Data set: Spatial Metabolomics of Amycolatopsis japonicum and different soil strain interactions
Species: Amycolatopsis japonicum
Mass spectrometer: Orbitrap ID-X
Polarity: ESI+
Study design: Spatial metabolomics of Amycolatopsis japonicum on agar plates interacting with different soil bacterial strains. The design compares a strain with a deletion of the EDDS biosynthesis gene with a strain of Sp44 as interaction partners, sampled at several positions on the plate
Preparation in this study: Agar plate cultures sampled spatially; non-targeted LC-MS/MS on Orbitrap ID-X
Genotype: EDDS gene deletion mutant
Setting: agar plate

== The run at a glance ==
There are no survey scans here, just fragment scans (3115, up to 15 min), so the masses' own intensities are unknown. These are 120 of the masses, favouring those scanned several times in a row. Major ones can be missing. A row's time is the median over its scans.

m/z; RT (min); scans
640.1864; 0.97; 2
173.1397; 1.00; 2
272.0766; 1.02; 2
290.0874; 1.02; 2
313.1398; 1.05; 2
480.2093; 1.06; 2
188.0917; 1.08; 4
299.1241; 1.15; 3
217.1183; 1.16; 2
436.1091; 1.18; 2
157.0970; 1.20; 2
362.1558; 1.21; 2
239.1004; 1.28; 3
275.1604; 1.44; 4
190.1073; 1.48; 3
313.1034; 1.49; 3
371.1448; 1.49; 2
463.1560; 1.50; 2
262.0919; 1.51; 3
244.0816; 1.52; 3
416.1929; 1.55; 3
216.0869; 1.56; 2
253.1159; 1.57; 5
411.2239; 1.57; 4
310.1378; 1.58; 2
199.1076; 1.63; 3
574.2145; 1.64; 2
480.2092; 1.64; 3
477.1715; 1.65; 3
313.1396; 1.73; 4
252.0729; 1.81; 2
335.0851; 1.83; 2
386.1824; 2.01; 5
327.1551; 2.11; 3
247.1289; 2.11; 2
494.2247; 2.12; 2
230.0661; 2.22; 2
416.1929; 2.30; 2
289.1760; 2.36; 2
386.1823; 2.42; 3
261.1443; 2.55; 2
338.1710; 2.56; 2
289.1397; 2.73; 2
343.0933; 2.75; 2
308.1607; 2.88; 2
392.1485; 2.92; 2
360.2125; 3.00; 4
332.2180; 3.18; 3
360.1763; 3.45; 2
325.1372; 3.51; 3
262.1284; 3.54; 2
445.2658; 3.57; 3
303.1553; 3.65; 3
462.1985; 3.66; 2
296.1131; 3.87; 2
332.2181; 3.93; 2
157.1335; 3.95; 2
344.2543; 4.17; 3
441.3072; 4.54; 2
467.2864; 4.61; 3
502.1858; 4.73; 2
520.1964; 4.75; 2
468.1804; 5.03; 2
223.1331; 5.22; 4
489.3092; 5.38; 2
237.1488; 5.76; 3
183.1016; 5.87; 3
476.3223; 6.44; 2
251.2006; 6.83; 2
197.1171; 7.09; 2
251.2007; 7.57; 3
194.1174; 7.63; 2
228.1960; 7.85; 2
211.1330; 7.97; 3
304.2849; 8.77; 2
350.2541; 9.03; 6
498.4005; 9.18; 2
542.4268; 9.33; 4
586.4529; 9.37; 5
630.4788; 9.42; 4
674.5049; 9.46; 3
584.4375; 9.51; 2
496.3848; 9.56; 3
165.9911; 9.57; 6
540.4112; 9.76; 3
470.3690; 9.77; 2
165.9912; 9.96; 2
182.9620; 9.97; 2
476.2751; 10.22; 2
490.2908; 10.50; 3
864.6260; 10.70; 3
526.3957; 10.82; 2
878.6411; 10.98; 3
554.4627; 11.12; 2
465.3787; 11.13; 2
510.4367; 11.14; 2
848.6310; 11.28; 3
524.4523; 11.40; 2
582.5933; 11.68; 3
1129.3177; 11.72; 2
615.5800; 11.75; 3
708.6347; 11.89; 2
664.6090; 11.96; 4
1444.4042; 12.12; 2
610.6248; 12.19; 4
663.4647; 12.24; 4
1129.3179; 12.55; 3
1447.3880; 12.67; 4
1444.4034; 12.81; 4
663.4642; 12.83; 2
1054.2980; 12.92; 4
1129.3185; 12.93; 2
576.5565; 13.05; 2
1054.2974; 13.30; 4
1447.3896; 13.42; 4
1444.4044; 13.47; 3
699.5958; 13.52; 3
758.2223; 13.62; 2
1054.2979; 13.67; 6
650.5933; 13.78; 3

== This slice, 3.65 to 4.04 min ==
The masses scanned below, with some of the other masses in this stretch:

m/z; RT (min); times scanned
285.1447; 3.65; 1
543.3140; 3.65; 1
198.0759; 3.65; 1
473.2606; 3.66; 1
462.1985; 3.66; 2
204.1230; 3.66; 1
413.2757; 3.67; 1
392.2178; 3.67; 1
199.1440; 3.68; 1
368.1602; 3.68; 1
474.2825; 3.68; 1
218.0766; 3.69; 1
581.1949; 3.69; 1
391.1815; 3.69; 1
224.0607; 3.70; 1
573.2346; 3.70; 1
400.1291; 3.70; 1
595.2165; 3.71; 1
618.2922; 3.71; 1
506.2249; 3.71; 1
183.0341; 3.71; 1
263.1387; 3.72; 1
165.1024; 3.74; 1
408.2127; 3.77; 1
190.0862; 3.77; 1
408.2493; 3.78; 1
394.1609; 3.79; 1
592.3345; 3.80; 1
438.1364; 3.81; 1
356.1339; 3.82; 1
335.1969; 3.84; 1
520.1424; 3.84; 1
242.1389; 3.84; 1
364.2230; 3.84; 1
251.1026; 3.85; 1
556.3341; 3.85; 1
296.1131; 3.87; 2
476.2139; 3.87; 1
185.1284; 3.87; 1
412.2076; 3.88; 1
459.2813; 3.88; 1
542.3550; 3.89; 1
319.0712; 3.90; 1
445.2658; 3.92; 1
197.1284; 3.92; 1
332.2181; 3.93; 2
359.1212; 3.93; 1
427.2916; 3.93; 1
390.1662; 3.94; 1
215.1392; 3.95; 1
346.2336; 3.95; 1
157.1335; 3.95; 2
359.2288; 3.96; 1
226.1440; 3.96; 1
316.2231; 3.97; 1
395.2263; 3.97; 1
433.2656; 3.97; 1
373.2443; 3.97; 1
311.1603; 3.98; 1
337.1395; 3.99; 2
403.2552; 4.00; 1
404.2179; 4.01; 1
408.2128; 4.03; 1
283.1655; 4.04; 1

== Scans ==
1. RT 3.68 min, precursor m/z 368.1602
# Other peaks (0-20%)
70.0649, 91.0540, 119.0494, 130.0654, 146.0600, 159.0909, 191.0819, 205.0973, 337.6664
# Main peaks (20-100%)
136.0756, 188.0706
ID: [M+H]+ of C20H21N3O4; probably YW dipeptide, NC(Cc1ccc(O)cc1)C(=O)NC(Cc1c[nH]c2ccccc12)C(=O)O or a near isomer. Class: Carboxylic acids and derivatives.
Peak assignments:
91.0540: C7H7+
136.0756: C8H10NO+
146.0600: C9H8NO+
188.0706: C11H10NO2+
205.0973: C11H13N2O2+

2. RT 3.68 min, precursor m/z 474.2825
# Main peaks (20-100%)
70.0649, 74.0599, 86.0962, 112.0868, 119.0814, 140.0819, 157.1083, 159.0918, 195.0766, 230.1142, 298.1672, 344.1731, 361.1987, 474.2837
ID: Tentatively CCC(C)C(NC(=O)C(Cc1c[nH]c2ccccc12)NC(=O)C(N)CCCN=C(N)N)C(=O)O or a related isomer (C23H35N7O4, [M+H]+). Class: Polypeptides.
Peak assignments:
70.0649: C4H8N+
74.0599: C3H8NO+
86.0962: C5H12N+
112.0868: C5H10N3+
119.0814: C4H11N2O2+
140.0819: C6H10N3O+
157.1083: C6H13N4O+
159.0918: C10H11N2+
195.0766: C9H11N2O3+
298.1672: C18H22N2O2+•
361.1987: C17H25N6O3+
474.2837: C23H36N7O4+ precursor

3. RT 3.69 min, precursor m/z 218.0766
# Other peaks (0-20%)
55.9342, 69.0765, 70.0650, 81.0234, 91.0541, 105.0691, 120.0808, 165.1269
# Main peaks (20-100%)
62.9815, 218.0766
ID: Tentative composition C7H12N3O5+. Possibly formed in the source.

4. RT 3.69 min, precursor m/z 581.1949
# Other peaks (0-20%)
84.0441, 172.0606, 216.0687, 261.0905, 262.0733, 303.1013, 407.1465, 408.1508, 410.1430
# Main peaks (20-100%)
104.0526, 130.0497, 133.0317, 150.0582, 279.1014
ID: Low-mass fragments fit 130.0497 C5H8NO3+, 84.0441 C4H6NO+. Ranked ion formulas (unconfirmed): C30H33N2O8S+ 0.18.

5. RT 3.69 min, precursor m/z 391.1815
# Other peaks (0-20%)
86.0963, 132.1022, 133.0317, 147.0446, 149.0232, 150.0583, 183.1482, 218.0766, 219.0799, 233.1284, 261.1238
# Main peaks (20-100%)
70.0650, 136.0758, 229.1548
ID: Ranked ion formulas (unconfirmed): C17H32N2O4PS+ 0.55. The first would be C17H31N2O4PS as [M+H]+. Assuming C17H32N2O4PS+: assigned product ions: 136.0758 C8H10NO+, 86.0963 C5H12N+, 70.0650 C4H8N+.

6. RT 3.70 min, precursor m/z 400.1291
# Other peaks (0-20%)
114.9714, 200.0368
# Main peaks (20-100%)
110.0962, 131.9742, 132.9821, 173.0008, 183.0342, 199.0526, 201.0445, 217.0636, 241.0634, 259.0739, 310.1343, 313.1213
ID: Low-mass fragments fit 110.0962 C7H12N+.

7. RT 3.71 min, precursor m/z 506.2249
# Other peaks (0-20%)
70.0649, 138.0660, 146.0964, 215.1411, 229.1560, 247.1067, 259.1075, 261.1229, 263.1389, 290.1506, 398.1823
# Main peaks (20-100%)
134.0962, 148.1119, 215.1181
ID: Low-mass fragments fit 148.1119 C10H14N+, 146.0964 C10H12N+, 138.0660 C6H8N3O+, 134.0962 C9H12N+, 70.0649 C4H8N+. Ranked ion formulas (unconfirmed): C23H32N5O8+ 0.19.

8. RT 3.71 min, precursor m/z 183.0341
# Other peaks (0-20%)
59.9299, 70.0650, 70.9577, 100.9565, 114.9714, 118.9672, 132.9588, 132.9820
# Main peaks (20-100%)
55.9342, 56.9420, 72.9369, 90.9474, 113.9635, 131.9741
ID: Reads as inorganic or metal-containing ion.

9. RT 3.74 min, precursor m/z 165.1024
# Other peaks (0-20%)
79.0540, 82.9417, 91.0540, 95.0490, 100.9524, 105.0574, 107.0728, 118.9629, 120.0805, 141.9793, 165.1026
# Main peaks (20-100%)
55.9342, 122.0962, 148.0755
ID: Likely formula C9H12N2O ([M+H]+, ion C9H13N2O+).
Peak assignments:
79.0540: C6H7+ loss of C3H6N2O
91.0540: C7H7+ loss of C2H6N2O
95.0490: C6H7O+ loss of C3H6N2
107.0728: C7H9N+•
120.0805: C8H10N+ loss of CH3NO
122.0962: C8H12N+ loss of HNCO
148.0755: C9H10NO+ loss of NH3
165.1026: C9H13N2O+ precursor
Ranked candidates for C9H12N2O [M+H]+:
2-methyl-4-(methylamino)benzamide, CNc1ccc(C(N)=O)c(C)c1: 13%
4-(dimethylamino)benzamide, CN(C)c1ccc(C(N)=O)cc1: 4%
none of these: 83%

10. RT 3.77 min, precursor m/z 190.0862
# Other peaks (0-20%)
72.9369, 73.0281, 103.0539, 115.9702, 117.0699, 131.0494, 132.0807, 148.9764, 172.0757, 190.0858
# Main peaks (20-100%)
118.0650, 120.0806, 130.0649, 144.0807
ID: Likely formula C11H11NO2 ([M+H]+, ion C11H12NO2+).
Peak assignments:
73.0281: C3H5O2+
103.0539: C8H7+ loss of C3H5NO2
117.0699: C9H9+ loss of C2H3NO2
118.0650: C8H8N+ loss of C3H4O2
120.0806: C8H10N+ loss of C3H2O2
130.0649: C9H8N+ loss of C2H4O2
131.0494: C9H7O+ loss of C2H5NO
132.0807: C9H10N+ loss of C2H2O2
144.0807: C10H10N+ loss of CH2O2
172.0757: C11H10NO+ loss of H2O
190.0858: C11H12NO2+ precursor
Ranked candidates for C11H11NO2 [M+H]+:
2-hydroxy-3-(1H-indol-3-yl)propanal, O=CC(O)Cc1c[nH]c2ccccc12: 12%
none of these: 88%

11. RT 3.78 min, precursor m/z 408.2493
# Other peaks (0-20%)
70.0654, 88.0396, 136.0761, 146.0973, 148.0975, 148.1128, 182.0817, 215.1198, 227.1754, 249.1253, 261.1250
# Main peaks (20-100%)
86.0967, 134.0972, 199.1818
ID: Likely formula C21H33N3O5 ([M+H]+, ion C21H34N3O5+).
Peak assignments:
70.0654: C4H8N+
86.0967: C5H12N+
88.0396: C3H6NO2+
134.0972: C9H12N+
136.0761: C8H10NO+
148.0975: C6H14NO3+
148.1128: C10H14N+
227.1754: C12H23N2O2+
Ranked candidates for C21H33N3O5 [M+H]+:
Leu-Ile-Tyr, CCC(C)C(NC(=O)C(N)CC(C)C)C(=O)NC(Cc1ccc(O)cc1)C(=O)O: 19%
Ile-Leu-Tyr, CCC(C)C(N)C(=O)NC(CC(C)C)C(=O)NC(Cc1ccc(O)cc1)C(=O)O: 16%
Ile-Ile-Tyr, CCC(C)C(N)C(=O)NC(C(=O)NC(Cc1ccc(O)cc1)C(=O)O)C(C)CC: 12%
Leu-Leu-Tyr, CC(C)CC(N)C(=O)NC(CC(C)C)C(=O)NC(Cc1ccc(O)cc1)C(=O)O: 9%
none of these: 44%

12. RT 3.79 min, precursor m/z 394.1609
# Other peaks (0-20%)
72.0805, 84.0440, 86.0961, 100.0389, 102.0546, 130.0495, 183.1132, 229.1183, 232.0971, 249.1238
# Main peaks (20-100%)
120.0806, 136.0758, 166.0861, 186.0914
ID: Likely formula C18H23N3O7 ([M+H]+, ion C18H24N3O7+).
Peak assignments:
72.0805: C4H10N+
84.0440: C4H6NO+
86.0961: C5H12N+
100.0389: C4H6NO2+
102.0546: C4H8NO2+
120.0806: C8H10N+
130.0495: C5H8NO3+
136.0758: C8H10NO+
166.0861: C9H12NO2+
183.1132: C9H15N2O2+
186.0914: C12H12NO+
229.1183: C10H17N2O4+
232.0971: C13H14NO3+
249.1238: C13H17N2O3+

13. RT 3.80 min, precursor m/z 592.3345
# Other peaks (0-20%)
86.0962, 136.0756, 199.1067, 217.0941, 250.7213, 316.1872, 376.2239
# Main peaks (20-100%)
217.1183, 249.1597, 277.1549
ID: Likely formula C29H45N5O8 ([M+H]+, ion C29H46N5O8+).
Peak assignments:
86.0962: C5H12N+
136.0756: C8H10NO+
217.1183: C9H17N2O4+
249.1597: C14H21N2O2+
277.1549: C15H21N2O3+
Ranked candidates for C29H45N5O8 [M+H]+:
CC(C)CC(NC(=O)C(N)Cc1ccc(O)cc1)C(=O)NC(C(=O)N1CCCC1C(=O)NC(C(=O)O)C(C)O)C(C)C (in silico): 6%
CCC(C)C(NC(=O)C(N)Cc1ccc(O)cc1)C(=O)NC(C(=O)N1CCCC1C(=O)NC(C(=O)O)C(C)O)C(C)C (in silico): 5%
none of these: 89%

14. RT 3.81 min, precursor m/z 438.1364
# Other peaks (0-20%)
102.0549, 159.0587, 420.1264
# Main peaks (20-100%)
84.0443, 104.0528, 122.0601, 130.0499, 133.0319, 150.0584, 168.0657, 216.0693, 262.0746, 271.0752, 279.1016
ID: Likely formula C16H27N3O7S2 ([M+H]+, ion C16H28N3O7S2+). Class: Carboxylic acids and derivatives.
Peak assignments:
84.0443: C4H6NO+
102.0549: C4H8NO2+
104.0528: C4H10NS+
122.0601: C7H8NO+
130.0499: C5H8NO3+
133.0319: C5H9O2S+
150.0584: C5H12NO2S+
159.0587: C6H11N2OS+
168.0657: C8H10NO3+
216.0693: C9H14NO3S+
262.0746: C10H16NO5S+
271.0752: C11H15N2O4S+
420.1264: C16H26N3O6S2+ loss of H2O
Ranked candidates for C16H27N3O7S2 [M+H]+:
CSCCC(NC(=O)CCC(NC(=O)C(CCSC)NC=O)C(=O)O)C(=O)O (in silico): 18%
none of these: 82%

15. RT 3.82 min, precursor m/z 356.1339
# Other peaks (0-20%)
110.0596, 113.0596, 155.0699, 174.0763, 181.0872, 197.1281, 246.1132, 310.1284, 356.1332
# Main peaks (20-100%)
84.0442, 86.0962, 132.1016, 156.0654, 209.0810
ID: Ion formula C16H22NO8+; adduct and structure open. Class: Carboxylic acids and derivatives.
Peak assignments:
84.0442: C4H6NO+
86.0962: C5H12N+
110.0596: C6H8NO+
113.0596: C6H9O2+
132.1016: C6H14NO2+
155.0699: C8H11O3+
156.0654: C7H10NO3+
174.0763: C7H12NO4+
209.0810: C11H13O4+
310.1284: C15H20NO6+ loss of CH2O2
356.1332: C16H22NO8+ precursor

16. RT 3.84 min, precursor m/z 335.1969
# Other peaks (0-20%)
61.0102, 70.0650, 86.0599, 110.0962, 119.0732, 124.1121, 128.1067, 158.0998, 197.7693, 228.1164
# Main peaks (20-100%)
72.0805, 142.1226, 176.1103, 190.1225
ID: Likely formula C18H26N2O4 ([M+H]+, ion C18H27N2O4+). Class: Carboxylic acids and derivatives.
Peak assignments:
70.0650: C4H8N+
72.0805: C4H10N+
86.0599: C4H8NO+
110.0962: C7H12N+
119.0732: C8H9N+•
124.1121: C8H14N+
128.1067: C7H14NO+
142.1226: C8H16NO+
190.1225: C12H16NO+
Ranked candidates for C18H26N2O4 [M+H]+:
CC(=O)C(C)NC(Cc1ccccc1)C(=O)NC(C(=O)O)C(C)C (in silico): 14%
none of these: 86%

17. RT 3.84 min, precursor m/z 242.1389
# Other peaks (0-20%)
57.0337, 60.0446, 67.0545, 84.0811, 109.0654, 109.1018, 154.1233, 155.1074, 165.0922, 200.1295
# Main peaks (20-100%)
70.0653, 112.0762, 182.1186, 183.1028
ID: Likely formula C12H19NO4 ([M+H]+, ion C12H20NO4+).
Peak assignments:
57.0337: C3H5O+
60.0446: C2H6NO+
67.0545: C5H7+
70.0653: C4H8N+
84.0811: C5H10N+
109.0654: C7H9O+
109.1018: C8H13+
112.0762: C6H10NO+
154.1233: C9H16NO+ loss of C3H4O3
155.1074: C9H15O2+ loss of C3H5NO2

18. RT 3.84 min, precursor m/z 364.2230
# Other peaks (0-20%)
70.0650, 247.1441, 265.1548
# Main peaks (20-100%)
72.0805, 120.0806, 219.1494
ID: Tentatively Val-Phe-Val, CC(C)C(N)C(=O)NC(Cc1ccccc1)C(=O)NC(C(=O)O)C(C)C or a related isomer (C19H29N3O4, [M+H]+). Class: Polypeptides.
Peak assignments:
72.0805: C4H10N+
120.0806: C8H10N+
219.1494: C13H19N2O+
265.1548: C14H21N2O3+ loss of C5H9NO

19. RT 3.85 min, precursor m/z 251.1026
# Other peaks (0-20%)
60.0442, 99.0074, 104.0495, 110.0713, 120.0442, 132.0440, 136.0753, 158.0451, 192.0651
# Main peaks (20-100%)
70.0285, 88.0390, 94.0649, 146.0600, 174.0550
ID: [M+H]+ of C12H14N2O4; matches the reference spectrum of CC(=O)NC(CC(=O)c1ccccc1N)C(=O)O.
Peak assignments:
60.0442: C2H6NO+
70.0285: C3H4NO+
88.0390: C3H6NO2+
94.0649: C6H8N+ from *c1ccccc1N
99.0074: C4H3O3+
104.0495: C7H6N+
120.0442: C7H6NO+ from *C(=O)c1ccccc1N
132.0440: C8H6NO+
136.0753: C8H10NO+ from *CC(=O)c1ccccc1N
146.0600: C9H8NO+
158.0451: C6H8NO4+ from *C(=O)CC(NC(C)=O)C(=O)O
174.0550: C10H8NO2+ loss of C2H7NO2
192.0651: C10H10NO3+ from *C(CC(=O)c1ccccc1N)C(=O)O

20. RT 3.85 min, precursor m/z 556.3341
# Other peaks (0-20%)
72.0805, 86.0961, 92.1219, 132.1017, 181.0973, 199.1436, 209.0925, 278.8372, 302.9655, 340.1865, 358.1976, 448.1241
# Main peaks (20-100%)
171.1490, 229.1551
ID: Tentative composition C26H46N5O8+.
Peak assignments:
72.0805: C4H10N+
86.0961: C5H12N+
132.1017: C6H14NO2+
171.1490: C9H19N2O+
181.0973: C9H13N2O2+
199.1436: C10H19N2O2+
209.0925: C10H13N2O3+
229.1551: C11H21N2O3+
340.1865: C16H26N3O5+
358.1976: C16H28N3O6+

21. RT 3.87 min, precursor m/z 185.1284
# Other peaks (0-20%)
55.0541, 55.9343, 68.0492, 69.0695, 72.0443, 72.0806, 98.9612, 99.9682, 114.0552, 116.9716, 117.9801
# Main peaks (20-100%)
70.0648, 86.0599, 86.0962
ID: Likely formula C9H16N2O2 ([M+H]+, ion C9H17N2O2+).
Peak assignments:
55.0541: C4H7+
68.0492: C4H6N+
69.0695: C5H9+
70.0648: C4H8N+
72.0443: C3H6NO+
72.0806: C4H10N+
86.0599: C4H8NO+ loss of C5H9NO
86.0962: C5H12N+ loss of C4H5NO2
114.0552: C5H8NO2+ loss of C4H9N
Ranked candidates:
3-methyl-6-(2-methylpropyl)piperazine-2,5-dione, CC(C)CC1NC(=O)C(C)NC1=O as [M+H]+: 17%
3-[(2S)-Butan-2-yl]-6-methylpiperazine-2,5-dione, CCC(C)C1NC(=O)C(C)NC1=O as [M+H]+: 5%
Leu-ala, CC(C)CC(N)C(=O)NC(C)C(=O)O as [M+H-H2O]+: 4%
none of these: 74%

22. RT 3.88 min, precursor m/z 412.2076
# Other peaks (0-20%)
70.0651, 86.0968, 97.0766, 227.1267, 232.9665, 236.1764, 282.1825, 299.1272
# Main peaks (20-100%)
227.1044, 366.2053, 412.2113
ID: Low-mass fragments fit 86.0968 C5H12N+, 70.0651 C4H8N+.

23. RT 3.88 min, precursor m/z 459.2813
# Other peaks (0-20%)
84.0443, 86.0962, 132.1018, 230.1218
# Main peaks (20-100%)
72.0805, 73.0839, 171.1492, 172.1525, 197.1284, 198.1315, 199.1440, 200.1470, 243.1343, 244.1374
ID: Likely formula C21H38N4O7 ([M+H]+, ion C21H39N4O7+).
Peak assignments:
72.0805: C4H10N+
84.0443: C4H6NO+
86.0962: C5H12N+
132.1018: C6H14NO2+
171.1492: C9H19N2O+
197.1284: C10H17N2O2+
199.1440: C10H19N2O2+
243.1343: C11H19N2O4+
Ranked candidates for C21H38N4O7 [M+H]+:
CC(C)CC(NC(=O)C(CCC(=O)O)NC(=O)C(NC(=O)C(N)C(C)C)C(C)C)C(=O)O (in silico): 13%
CCC(C)C(NC(=O)C(CCC(=O)O)NC(=O)C(NC(=O)C(N)C(C)C)C(C)C)C(=O)O (in silico): 3%
none of these: 84%

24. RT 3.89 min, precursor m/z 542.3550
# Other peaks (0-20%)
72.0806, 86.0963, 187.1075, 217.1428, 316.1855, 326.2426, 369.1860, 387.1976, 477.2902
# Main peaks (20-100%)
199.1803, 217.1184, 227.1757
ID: Likely formula C26H47N5O7 ([M+H]+, ion C26H48N5O7+). Class: Polypeptides.
Peak assignments:
72.0806: C4H10N+
86.0963: C5H12N+
187.1075: C8H15N2O3+
199.1803: C11H23N2O+
217.1184: C9H17N2O4+
227.1757: C12H23N2O2+
316.1855: C14H26N3O5+

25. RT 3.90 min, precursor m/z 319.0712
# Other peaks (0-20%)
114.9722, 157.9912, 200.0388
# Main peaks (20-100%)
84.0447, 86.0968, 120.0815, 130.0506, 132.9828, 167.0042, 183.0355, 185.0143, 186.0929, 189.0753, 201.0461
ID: Low-mass fragments fit 86.0968 C5H12N+, 84.0447 C4H6NO+. Commonly read as 86.0968 (leucine or isoleucine immonium), 84.0447 (glutamate or glutamine fragment), though other structures fit.

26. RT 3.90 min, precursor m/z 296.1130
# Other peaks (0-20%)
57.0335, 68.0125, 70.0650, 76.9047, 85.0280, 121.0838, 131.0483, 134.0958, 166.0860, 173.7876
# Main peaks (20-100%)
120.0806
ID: Likely formula C14H17NO6 ([M+H]+, ion C14H18NO6+). Class: Carboxylic acids and derivatives.
Peak assignments:
57.0335: C3H5O+
70.0650: C4H8N+
85.0280: C4H5O2+
120.0806: C8H10N+
131.0483: C9H7O+
166.0860: C9H12NO2+
Ranked candidates for C14H17NO6 [M+H]+:
O=C(CCC(O)C(=O)O)NC(Cc1ccccc1)C(=O)O (in silico): 20%
2-[[(1R)-1-carboxy-2-phenylethyl]amino]pentanedioic acid, O=C(O)CCC(NC(Cc1ccccc1)C(=O)O)C(=O)O: 3%
none of these: 77%

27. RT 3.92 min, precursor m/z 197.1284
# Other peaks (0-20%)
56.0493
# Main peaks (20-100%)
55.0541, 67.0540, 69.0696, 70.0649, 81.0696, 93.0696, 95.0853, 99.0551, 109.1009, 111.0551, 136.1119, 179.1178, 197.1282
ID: Ion formula C10H17N2O2+; adduct and structure open.
Peak assignments:
55.0541: C4H7+
56.0493: C3H6N+
67.0540: C5H7+
69.0696: C5H9+
70.0649: C4H8N+
81.0696: C6H9+
93.0696: C7H9+
95.0853: C7H11+
99.0551: C4H7N2O+ loss of C6H10O
109.1009: C8H13+ loss of C2H4N2O2
111.0551: C5H7N2O+ loss of C5H10O
136.1119: C9H14N+ loss of CH3NO2
179.1178: C10H15N2O+ loss of H2O
197.1282: C10H17N2O2+ precursor

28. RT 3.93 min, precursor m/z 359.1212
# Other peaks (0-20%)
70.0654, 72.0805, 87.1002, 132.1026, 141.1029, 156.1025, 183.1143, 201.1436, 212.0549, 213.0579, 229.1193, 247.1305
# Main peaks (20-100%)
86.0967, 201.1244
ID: Likely formula C16H20N2O6 ([M+Na]+, ion C16H20N2NaO6+). Class: Carboxylic acids and derivatives. Another ion of the same compound would help confirm this.
Peak assignments:
70.0654: C4H8N+
72.0805: C4H10N+
86.0967: C5H12N+
132.1026: C6H14NO2+
141.1029: C7H13N2O+
156.1025: C8H14NO2+
201.1244: C12H18NaO+
212.0549: C9H10NO5+
229.1193: C13H18NaO2+
247.1305: C13H20NaO3+

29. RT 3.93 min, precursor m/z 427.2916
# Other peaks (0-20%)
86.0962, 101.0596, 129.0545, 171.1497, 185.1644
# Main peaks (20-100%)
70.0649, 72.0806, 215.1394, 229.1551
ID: Likely formula C21H38N4O5 ([M+H]+, ion C21H39N4O5+). Class: Polypeptides.
Peak assignments:
70.0649: C4H8N+
72.0806: C4H10N+
86.0962: C5H12N+
101.0596: C5H9O2+
129.0545: C6H9O3+
171.1497: C9H19N2O+
185.1644: C10H21N2O+
215.1394: C10H19N2O3+
229.1551: C11H21N2O3+
Ranked candidates for C21H38N4O5 [M+H]+:
CC(C)CC(NC(=O)C(N)C(C)C)C(=O)N1CCCC1C(=O)NC(C(=O)O)C(C)C: 15%
CCC(C)C(NC(=O)C(N)C(C)C)C(=O)N1CCCC1C(=O)NC(C(=O)O)C(C)C (in silico): 7%
none of these: 78%

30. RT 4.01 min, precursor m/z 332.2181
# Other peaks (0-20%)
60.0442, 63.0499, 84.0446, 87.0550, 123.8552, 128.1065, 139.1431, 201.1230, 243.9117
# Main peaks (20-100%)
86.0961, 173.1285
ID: Likely formula C15H29N3O5 ([M+H]+, ion C15H30N3O5+).
Peak assignments:
60.0442: C2H6NO+
84.0446: C4H6NO+
86.0961: C5H12N+
87.0550: C3H7N2O+
128.1065: C7H14NO+
173.1285: C8H17N2O2+
201.1230: C9H17N2O3+
Ranked candidates for C15H29N3O5 [M+H]+:
Ser-Ile-Ile, CCC(C)C(NC(=O)C(NC(=O)C(N)CO)C(C)CC)C(=O)O: 16%
Ser-Ile-Leu, CCC(C)C(NC(=O)C(N)CO)C(=O)NC(CC(C)C)C(=O)O: 10%
Ser-Leu-Leu, CC(C)CC(NC(=O)C(CC(C)C)NC(=O)C(N)CO)C(=O)O: 4%
Ser-Leu-Ile, CCC(C)C(NC(=O)C(CC(C)C)NC(=O)C(N)CO)C(=O)O: 4%
none of these: 66%

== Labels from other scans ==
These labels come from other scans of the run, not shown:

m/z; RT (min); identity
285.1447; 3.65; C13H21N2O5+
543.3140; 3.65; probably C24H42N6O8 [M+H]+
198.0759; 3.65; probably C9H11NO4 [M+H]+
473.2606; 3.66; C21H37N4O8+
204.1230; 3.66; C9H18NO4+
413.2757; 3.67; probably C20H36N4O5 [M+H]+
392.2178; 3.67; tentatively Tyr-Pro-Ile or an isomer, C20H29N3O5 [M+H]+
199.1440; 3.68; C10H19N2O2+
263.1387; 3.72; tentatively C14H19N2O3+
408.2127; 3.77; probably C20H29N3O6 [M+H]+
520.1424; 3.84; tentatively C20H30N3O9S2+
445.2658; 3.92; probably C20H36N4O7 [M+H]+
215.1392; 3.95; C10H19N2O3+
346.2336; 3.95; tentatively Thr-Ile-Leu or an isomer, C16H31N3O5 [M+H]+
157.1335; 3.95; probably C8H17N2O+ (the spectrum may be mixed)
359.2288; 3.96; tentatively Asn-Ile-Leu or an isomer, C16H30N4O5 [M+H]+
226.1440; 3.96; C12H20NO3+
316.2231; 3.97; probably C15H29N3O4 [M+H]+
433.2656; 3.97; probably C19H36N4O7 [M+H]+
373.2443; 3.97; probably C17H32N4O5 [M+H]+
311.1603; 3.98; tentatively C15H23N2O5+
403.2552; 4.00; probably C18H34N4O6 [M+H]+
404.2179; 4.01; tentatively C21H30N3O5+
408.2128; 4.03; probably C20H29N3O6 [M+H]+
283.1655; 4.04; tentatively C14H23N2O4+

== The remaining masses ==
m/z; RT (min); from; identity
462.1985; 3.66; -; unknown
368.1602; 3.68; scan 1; likely YW dipeptide or an isomer, C20H21N3O4 [M+H]+
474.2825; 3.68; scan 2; tentatively CCC(C)C(NC(=O)C(Cc1c[nH]c2ccccc12)NC(=O)C(N)CCCN=C(N)N)C(=O)O or an isomer, C23H35N7O4 [M+H]+
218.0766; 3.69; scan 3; tentatively C7H12N3O5+
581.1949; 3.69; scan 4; unknown
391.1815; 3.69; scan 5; unknown
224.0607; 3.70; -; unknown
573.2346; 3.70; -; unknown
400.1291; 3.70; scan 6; unknown
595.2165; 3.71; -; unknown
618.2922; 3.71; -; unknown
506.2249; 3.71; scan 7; unknown
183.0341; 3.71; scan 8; probably an inorganic or metal-containing ion
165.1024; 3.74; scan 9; probably C9H12N2O [M+H]+
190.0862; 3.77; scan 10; probably C11H11NO2 [M+H]+
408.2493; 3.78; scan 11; probably C21H33N3O5 [M+H]+
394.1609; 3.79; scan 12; probably C18H23N3O7 [M+H]+
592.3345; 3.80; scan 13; probably C29H45N5O8 [M+H]+
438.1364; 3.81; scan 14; probably C16H27N3O7S2 [M+H]+
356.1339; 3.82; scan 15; C16H22NO8+
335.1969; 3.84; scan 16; probably C18H26N2O4 [M+H]+
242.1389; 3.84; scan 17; probably C12H19NO4 [M+H]+
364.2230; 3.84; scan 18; tentatively Val-Phe-Val or an isomer, C19H29N3O4 [M+H]+
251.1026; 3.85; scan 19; putatively CC(=O)NC(CC(=O)c1ccccc1N)C(=O)O, C12H14N2O4 [M+H]+
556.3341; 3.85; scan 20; tentatively C26H46N5O8+
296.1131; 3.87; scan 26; probably C14H17NO6 [M+H]+
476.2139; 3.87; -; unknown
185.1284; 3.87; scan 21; probably C9H16N2O2 [M+H]+
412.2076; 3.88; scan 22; unknown
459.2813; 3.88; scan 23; probably C21H38N4O7 [M+H]+
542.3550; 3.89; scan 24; probably C26H47N5O7 [M+H]+
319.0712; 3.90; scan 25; unknown
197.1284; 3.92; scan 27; C10H17N2O2+
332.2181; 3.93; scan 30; probably C15H29N3O5 [M+H]+
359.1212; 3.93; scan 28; probably C16H20N2O6 [M+Na]+
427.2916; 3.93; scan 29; probably C21H38N4O5 [M+H]+
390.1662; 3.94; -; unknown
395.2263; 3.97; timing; probably [M+Na]+ of the molecule that gives 373.2443 (C17H32N4O5)
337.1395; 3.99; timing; probably [M+H]+ of the molecule that gives 359.1212 (C16H20N2O6)

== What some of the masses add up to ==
- At 3.93 min, 2 masses probably come from one molecule, C16H20N2O6: 359.1212 [M+Na]+ and 337.1395 [M+H]+.
- At 3.97 min, 2 masses probably come from one molecule, C17H32N4O5: 373.2443 [M+H]+ and 395.2263 [M+Na]+.